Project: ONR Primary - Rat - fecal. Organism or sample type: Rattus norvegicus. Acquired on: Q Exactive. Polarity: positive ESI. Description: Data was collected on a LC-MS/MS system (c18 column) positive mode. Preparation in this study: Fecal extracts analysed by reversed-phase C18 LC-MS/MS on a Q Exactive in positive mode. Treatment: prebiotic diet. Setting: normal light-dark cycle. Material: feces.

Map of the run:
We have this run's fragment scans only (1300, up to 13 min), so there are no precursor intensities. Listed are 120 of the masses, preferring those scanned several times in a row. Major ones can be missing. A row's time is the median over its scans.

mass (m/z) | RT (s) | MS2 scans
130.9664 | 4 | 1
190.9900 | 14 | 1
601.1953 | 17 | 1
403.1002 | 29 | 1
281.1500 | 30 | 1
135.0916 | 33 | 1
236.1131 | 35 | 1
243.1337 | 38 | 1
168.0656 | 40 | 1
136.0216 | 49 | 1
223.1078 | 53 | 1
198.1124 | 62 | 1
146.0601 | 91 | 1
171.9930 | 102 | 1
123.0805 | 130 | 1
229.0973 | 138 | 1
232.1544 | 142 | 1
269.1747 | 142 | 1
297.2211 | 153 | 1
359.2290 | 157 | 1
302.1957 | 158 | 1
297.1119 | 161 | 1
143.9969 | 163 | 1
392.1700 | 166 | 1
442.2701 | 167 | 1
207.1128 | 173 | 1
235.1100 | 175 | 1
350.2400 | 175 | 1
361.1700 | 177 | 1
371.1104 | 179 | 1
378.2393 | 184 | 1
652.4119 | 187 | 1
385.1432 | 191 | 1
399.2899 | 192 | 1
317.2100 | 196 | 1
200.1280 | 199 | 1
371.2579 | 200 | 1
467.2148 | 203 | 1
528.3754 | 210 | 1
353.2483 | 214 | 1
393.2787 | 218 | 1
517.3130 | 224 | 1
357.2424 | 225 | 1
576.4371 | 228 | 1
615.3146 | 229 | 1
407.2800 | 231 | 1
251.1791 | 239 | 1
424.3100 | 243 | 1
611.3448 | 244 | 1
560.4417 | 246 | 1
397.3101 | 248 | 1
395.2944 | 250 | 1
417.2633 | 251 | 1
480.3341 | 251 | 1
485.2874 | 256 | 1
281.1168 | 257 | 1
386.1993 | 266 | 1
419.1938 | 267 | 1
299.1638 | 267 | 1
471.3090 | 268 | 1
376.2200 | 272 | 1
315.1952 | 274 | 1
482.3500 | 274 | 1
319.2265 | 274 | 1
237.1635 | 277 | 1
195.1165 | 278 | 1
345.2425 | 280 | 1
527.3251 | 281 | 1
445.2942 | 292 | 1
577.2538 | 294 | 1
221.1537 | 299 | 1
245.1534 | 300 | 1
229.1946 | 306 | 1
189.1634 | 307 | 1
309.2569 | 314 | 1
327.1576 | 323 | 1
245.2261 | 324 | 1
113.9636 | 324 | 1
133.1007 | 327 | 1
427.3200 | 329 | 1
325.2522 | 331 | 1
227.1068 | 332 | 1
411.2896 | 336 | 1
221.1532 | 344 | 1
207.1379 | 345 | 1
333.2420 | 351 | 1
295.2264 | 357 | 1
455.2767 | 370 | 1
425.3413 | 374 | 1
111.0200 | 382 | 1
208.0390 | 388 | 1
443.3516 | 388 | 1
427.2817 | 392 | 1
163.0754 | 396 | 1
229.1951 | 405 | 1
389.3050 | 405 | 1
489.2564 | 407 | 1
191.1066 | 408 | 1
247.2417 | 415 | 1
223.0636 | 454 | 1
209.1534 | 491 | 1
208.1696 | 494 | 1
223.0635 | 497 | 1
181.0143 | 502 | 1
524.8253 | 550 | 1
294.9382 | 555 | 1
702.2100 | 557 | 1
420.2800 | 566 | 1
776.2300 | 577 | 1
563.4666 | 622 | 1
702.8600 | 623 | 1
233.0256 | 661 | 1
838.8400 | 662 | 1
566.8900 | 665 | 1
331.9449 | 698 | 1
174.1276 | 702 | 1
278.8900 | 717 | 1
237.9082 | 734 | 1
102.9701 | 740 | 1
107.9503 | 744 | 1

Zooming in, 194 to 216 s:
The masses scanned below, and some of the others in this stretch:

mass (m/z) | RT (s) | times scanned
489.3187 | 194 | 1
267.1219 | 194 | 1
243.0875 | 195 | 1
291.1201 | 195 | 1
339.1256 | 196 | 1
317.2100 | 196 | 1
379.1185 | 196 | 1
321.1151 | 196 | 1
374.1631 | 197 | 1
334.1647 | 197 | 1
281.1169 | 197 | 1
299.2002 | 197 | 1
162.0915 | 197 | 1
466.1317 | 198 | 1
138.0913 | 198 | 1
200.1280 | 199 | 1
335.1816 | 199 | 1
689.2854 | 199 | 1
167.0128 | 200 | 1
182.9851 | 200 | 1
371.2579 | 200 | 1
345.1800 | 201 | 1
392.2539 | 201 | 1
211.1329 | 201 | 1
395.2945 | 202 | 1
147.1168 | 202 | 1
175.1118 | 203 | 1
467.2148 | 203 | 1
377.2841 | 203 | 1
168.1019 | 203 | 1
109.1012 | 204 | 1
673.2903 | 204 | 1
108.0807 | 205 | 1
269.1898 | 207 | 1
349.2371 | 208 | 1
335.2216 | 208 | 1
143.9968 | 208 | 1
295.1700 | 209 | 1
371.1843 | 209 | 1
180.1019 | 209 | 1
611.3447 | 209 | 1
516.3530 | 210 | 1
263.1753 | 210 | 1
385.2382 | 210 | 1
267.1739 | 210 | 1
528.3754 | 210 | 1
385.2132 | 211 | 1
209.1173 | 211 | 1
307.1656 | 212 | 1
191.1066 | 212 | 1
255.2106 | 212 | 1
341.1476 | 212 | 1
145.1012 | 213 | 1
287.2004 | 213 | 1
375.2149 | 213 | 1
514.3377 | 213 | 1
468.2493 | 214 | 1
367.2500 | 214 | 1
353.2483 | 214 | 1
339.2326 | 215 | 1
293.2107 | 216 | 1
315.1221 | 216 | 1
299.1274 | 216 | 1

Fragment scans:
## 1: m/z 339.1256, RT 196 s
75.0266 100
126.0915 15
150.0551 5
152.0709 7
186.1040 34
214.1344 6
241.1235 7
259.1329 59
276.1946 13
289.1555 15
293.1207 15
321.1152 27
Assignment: Precursor loses H2O to 321.1152, CH2O2 to 293.1207. Small ions: 126.0915 C7H12NO+.

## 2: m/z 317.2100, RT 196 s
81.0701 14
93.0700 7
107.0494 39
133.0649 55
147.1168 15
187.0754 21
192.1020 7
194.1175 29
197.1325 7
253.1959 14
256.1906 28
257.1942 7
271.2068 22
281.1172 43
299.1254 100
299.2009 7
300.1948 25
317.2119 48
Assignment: Assigned ions: 133.0649 C9H9O+, 107.0494 C7H7O+. The ion is C20H29O3+.

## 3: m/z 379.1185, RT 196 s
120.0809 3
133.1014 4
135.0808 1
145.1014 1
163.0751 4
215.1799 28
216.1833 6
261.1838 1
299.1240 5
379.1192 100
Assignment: Small ions: 133.1014 C10H13+, 120.0809 C8H10N+.

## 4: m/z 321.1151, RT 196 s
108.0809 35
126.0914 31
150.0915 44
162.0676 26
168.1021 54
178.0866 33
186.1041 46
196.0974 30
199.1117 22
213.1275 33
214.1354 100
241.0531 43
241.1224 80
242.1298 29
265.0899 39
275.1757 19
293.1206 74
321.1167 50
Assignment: Precursor loses CO to 293.1206. Small ions: 126.0914 C7H12NO+, 108.0809 C7H10N+.

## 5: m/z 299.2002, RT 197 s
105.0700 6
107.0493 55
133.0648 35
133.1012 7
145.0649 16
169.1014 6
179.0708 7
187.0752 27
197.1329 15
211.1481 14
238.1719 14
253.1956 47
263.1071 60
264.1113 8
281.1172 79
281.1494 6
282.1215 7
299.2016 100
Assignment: Precursor loses CH2O2 to 253.1956. Fragment formulas: 253.1956 C19H25+, 197.1329 C15H17+, 187.0752 C12H11O2+, 145.0649 C10H9O+, 133.0648 C9H9O+, 107.0493 C7H7O+. Best ion formula, uncertain: C20H27O2+.

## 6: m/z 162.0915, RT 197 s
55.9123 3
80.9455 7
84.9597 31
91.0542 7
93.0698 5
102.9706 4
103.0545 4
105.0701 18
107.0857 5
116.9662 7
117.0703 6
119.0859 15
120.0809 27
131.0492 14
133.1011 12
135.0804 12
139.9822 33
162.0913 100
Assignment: Precursor loses HCN to 135.0804, CH5N to 131.0492, C2H2O to 120.0809, HNCO to 119.0859. The ion is C10H12NO+.

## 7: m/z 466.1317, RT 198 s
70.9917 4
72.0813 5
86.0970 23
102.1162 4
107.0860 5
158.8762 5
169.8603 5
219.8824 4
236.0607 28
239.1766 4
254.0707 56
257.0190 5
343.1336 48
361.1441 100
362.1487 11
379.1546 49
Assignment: Small ions: 86.0970 C5H12N+, 72.0813 C4H10N+. Often a marker: 86.0970 (leucine or isoleucine immonium); isomers are possible.

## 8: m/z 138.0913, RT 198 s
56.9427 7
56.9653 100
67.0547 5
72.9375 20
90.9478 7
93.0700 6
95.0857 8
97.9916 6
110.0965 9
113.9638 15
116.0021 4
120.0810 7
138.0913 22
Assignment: Assigned product ions: 110.0965 C7H12N+, 95.0857 C7H11+. The ion is C8H12NO+. Some main peaks are unassigned, so the spectrum may be mixed.

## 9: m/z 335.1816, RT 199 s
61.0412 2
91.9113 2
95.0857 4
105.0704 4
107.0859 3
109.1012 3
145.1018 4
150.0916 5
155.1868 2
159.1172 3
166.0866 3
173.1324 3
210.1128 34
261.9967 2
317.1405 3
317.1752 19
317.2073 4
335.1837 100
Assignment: Best ion formula, uncertain: C17H28NaO5+. A better scan would help confirm this.

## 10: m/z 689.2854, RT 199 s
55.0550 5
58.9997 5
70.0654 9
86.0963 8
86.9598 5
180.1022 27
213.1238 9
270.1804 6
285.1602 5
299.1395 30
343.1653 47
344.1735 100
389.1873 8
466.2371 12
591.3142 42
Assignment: Small ions: 86.0963 C5H12N+, 70.0654 C4H8N+.

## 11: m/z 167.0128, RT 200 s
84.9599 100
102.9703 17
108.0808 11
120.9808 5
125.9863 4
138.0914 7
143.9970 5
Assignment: Likely inorganic or metal-containing ion.

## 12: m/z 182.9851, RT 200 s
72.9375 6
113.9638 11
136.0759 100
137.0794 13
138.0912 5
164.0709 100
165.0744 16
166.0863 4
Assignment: Likely iron adduct ion: FeC5H7N2O2+. A better scan would help confirm this.

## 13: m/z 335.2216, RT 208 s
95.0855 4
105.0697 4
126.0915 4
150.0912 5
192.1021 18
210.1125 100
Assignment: The ion is C20H31O4+. A better scan would help confirm this. Some main peaks are unassigned, so the spectrum may be mixed.

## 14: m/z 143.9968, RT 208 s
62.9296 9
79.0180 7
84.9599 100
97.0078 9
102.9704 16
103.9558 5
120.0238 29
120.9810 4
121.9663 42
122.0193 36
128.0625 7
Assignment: Likely inorganic or metal-containing ion. A better scan would help confirm this.

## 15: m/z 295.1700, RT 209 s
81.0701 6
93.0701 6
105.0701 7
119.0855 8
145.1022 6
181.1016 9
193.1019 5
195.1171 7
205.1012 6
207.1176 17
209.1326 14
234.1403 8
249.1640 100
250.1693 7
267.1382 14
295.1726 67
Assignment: Precursor loses C2H4 to 267.1382, CH2O2 to 249.1640. Tentative formulas, best first: C20H23O2+ 0.77. Assuming C20H23O2+: assigned ions: 249.1640 C19H21+, 207.1176 C16H15+.

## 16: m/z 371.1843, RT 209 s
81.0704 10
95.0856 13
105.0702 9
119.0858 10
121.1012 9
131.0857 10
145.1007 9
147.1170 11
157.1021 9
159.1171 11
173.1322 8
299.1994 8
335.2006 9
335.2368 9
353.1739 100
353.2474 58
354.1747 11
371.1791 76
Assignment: Precursor loses H2O to 353.1739. Small ions: 159.1171 C12H15+, 147.1170 C11H15+, 131.0857 C10H11+, 95.0856 C7H11+, 81.0704 C6H9+.

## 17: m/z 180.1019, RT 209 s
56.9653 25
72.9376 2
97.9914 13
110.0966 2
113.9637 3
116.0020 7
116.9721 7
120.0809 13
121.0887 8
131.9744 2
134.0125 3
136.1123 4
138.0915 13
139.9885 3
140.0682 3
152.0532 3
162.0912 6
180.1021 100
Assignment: Precursor loses H2O to 162.0912, C2H2O to 138.0915, CO2 to 136.1123, C2H4O2 to 120.0809. Assigned product ions: 162.0912 C10H12NO+, 138.0915 C8H12NO+, 136.1123 C9H14N+, 120.0809 C8H10N+, 110.0966 C7H12N+. The ion is C10H14NO2+.

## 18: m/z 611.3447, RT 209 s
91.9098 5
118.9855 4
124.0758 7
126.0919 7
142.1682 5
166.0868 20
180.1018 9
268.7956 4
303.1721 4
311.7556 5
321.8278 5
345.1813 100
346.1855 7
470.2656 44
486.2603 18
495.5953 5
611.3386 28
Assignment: Peaks explained: 486.2603 C26H36N3O6+, 470.2656 C26H36N3O5+, 345.1813 C19H25N2O4+, 180.1018 C10H14NO2+, 166.0868 C9H12NO2+, 126.0919 C7H12NO+. Likely formula C33H46N4O7 ([M+H]+, ion C33H47N4O7+). Likely class: Tetrapyrroles and derivatives.
Chance of each structure for C33H46N4O7 [M+H]+:
- CCC1C(C=C2NC(Cc3[nH]c(CC4NC(=O)C(C(C)O)=C4C)c(C)c3CCC(=O)O)=C(CCC(=O)O)C2C)NC(=O)C1C: 9%
- CCC1C(CC2=NC(Cc3[nH]c(CC4NC(=O)C(CCO)=C4C)c(C)c3CCC(=O)O)C(CCC(=O)O)=C2C)NC(=O)C1C (in silico): 7%
- CCC1=C(C)C(Cc2[nH]c(Cc3[nH]c(CC4NC(=O)C(C)C4CCO)c(C)c3CCC(=O)O)c(CCC(=O)O)c2C)NC1=O (in silico): 4%
- not listed: 80%

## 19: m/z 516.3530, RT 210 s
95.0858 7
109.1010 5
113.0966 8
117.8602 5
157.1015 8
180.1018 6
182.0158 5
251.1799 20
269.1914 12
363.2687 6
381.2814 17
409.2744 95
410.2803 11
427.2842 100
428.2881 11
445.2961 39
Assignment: Assigned product ions: 445.2961 C27H41O5+, 427.2842 C27H39O4+, 269.1914 C19H25O+, 251.1799 C19H23+, 157.1015 C12H13+, 113.0966 C7H13O+. Likely formula C27H46O8 ([M+NH4]+, ion C27H50NO8+). Likely class: Steroids and steroid derivatives.

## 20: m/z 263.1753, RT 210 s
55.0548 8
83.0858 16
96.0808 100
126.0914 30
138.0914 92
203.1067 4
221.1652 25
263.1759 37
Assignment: Precursor loses C2H2O to 221.1652. Fragments: 221.1652 C13H21N2O+, 138.0914 C8H12NO+, 126.0914 C7H12NO+, 96.0808 C6H10N+. Best ion formula, uncertain: C15H23N2O2+.

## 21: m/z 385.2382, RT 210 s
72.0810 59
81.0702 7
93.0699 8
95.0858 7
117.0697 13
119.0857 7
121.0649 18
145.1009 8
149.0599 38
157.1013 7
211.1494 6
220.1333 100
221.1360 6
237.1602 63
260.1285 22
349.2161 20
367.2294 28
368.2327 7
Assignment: Precursor loses H2O to 367.2294. Best ion formula, uncertain: C24H33O4+. A better scan would help confirm this. Some main peaks are unassigned, so the spectrum may be mixed.

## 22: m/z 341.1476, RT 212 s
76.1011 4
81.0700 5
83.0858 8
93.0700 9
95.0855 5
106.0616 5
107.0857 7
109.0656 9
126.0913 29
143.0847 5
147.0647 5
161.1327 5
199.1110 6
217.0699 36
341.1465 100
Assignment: Best ion formula, uncertain: C17H22N2NaO4+. A better scan would help confirm this.

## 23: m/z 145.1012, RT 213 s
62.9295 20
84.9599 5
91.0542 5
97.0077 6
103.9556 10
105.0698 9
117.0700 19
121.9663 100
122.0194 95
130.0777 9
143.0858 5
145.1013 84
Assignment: Precursor loses C2H4 to 117.0700. The ion is C11H13+. A better scan would help confirm this. Some main peaks are unassigned, so the spectrum may be mixed.

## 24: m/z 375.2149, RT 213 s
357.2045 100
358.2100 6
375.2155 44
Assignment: Precursor loses H2O to 357.2045. Tentatively Prostaglandin E2, CCCCCC(O)C=CC1C(O)CC(=O)C1CC=CCCCC(=O)O or a related isomer (C20H32O5, [M+Na]+).
Chance of each structure for C20H32O5 [M+Na]+:
- Prostaglandin E2, CCCCCC(O)C=CC1C(O)CC(=O)C1CC=CCCCC(=O)O: 34%
- PGI2, CCCCCC(O)C=CC1C(O)CC2OC(=CCCCC(=O)O)CC21: 27%
- Prostaglandin H2, CCCCCC(O)C=CC1C2CC(OO2)C1CC=CCCCC(=O)O: 8%
- not listed: 31%

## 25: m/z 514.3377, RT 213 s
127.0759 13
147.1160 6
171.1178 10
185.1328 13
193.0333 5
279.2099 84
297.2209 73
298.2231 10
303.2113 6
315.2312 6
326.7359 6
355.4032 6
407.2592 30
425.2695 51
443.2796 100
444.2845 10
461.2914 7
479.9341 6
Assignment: Fragment formulas: 443.2796 C27H39O5+, 425.2695 C27H37O4+, 279.2099 C21H27+, 185.1328 C14H17+. Likely formula C27H44O8 ([M+NH4]+, ion C27H48NO8+).

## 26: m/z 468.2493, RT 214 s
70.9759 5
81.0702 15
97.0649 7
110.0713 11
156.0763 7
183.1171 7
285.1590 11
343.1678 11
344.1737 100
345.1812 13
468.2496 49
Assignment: Best ion formula, uncertain: C26H34N3O5+. Possibly formed in the source.

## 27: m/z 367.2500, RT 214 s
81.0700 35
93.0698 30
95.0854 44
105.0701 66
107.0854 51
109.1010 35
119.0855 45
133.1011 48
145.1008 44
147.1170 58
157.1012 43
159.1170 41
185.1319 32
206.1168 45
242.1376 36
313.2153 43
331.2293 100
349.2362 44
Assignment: Precursor loses 2 H2O to 331.2293. Assigned product ions: 147.1170 C11H15+, 133.1011 C10H13+, 107.0854 C8H11+, 105.0701 C8H9+. Likely formula C21H34O5 ([M+H]+, ion C21H35O5+).
Chance of each structure for C21H34O5 [M+H]+:
- Cortolone, CC12CCC(O)CC1CCC1C2C(=O)CC2(C)C1CCC2(O)C(O)CO: 19%
- CC12CC(=O)C3C(CCC4C(O)C(O)CCC43C)C1CCC2C(O)CO (in silico): 3%
- not listed: 78%

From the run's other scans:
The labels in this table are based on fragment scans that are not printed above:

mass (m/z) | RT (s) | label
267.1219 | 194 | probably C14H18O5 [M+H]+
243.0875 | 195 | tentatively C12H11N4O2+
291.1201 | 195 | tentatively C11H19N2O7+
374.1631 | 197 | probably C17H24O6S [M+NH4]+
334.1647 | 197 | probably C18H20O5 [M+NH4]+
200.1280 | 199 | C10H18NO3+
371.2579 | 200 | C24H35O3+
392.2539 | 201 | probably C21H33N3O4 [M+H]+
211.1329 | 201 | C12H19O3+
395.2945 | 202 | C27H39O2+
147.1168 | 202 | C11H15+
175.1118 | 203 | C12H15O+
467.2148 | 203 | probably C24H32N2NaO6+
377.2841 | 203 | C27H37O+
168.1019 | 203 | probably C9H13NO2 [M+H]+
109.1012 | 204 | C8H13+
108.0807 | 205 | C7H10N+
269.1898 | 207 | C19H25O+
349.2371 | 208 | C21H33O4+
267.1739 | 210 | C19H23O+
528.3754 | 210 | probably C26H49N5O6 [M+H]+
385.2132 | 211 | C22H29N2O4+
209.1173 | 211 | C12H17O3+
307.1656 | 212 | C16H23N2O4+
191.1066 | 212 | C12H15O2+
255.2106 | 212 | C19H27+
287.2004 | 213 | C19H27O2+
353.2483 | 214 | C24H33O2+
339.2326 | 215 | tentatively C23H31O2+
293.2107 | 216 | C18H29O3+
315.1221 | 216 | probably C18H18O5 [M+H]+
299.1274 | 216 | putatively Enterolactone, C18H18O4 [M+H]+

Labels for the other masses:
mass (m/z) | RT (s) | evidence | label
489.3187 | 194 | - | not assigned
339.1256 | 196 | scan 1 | not assigned
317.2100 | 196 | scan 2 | probably C20H29O3+
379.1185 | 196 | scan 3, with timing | probably [M+Na]+ of the molecule that gives 374.1631 (C17H24O6S)
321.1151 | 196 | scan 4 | not assigned
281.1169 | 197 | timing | probably [M+H-2H2O]+ of the molecule that gives 334.1647 (C18H20O5)
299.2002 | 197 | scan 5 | tentatively C20H27O2+
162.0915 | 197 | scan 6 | C10H12NO+
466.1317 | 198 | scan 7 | not assigned
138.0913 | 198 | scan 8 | probably C8H12NO+ (the spectrum may be mixed)
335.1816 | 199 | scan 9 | tentatively C17H28NaO5+
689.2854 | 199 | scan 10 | not assigned
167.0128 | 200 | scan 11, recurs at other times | probably an inorganic or metal-containing ion (perhaps background, or a peak's tail)
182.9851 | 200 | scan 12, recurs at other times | probably an iron adduct ion (perhaps background, or a peak's tail)
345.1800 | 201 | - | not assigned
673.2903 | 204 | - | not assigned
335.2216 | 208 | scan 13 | probably C20H31O4+ (the spectrum may be mixed)
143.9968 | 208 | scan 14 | probably an inorganic or metal-containing ion
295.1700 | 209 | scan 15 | not assigned
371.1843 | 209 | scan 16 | not assigned
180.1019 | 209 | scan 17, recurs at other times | probably C10H14NO2+ (perhaps background, or a peak's tail)
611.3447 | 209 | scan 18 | probably C33H46N4O7 [M+H]+
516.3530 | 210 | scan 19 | probably C27H46O8 [M+NH4]+
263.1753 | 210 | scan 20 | tentatively C15H23N2O2+
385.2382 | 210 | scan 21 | tentatively C24H33O4+ (the spectrum may be mixed)
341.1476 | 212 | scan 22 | tentatively C17H22N2NaO4+
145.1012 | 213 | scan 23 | probably C11H13+ (the spectrum may be mixed)
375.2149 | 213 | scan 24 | tentatively Prostaglandin E2 or an isomer, C20H32O5 [M+Na]+
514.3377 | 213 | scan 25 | probably C27H44O8 [M+NH4]+
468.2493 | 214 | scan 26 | tentatively C26H34N3O5+
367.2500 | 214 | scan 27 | probably C21H34O5 [M+H]+

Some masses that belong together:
- At 197 s, 2 masses probably come from one molecule, C17H24O6S: 374.1631 [M+NH4]+ and 379.1185 [M+Na]+.
- At 197 s, 2 masses probably come from one molecule, C18H20O5: 334.1647 [M+NH4]+ and 281.1169 [M+H-2H2O]+.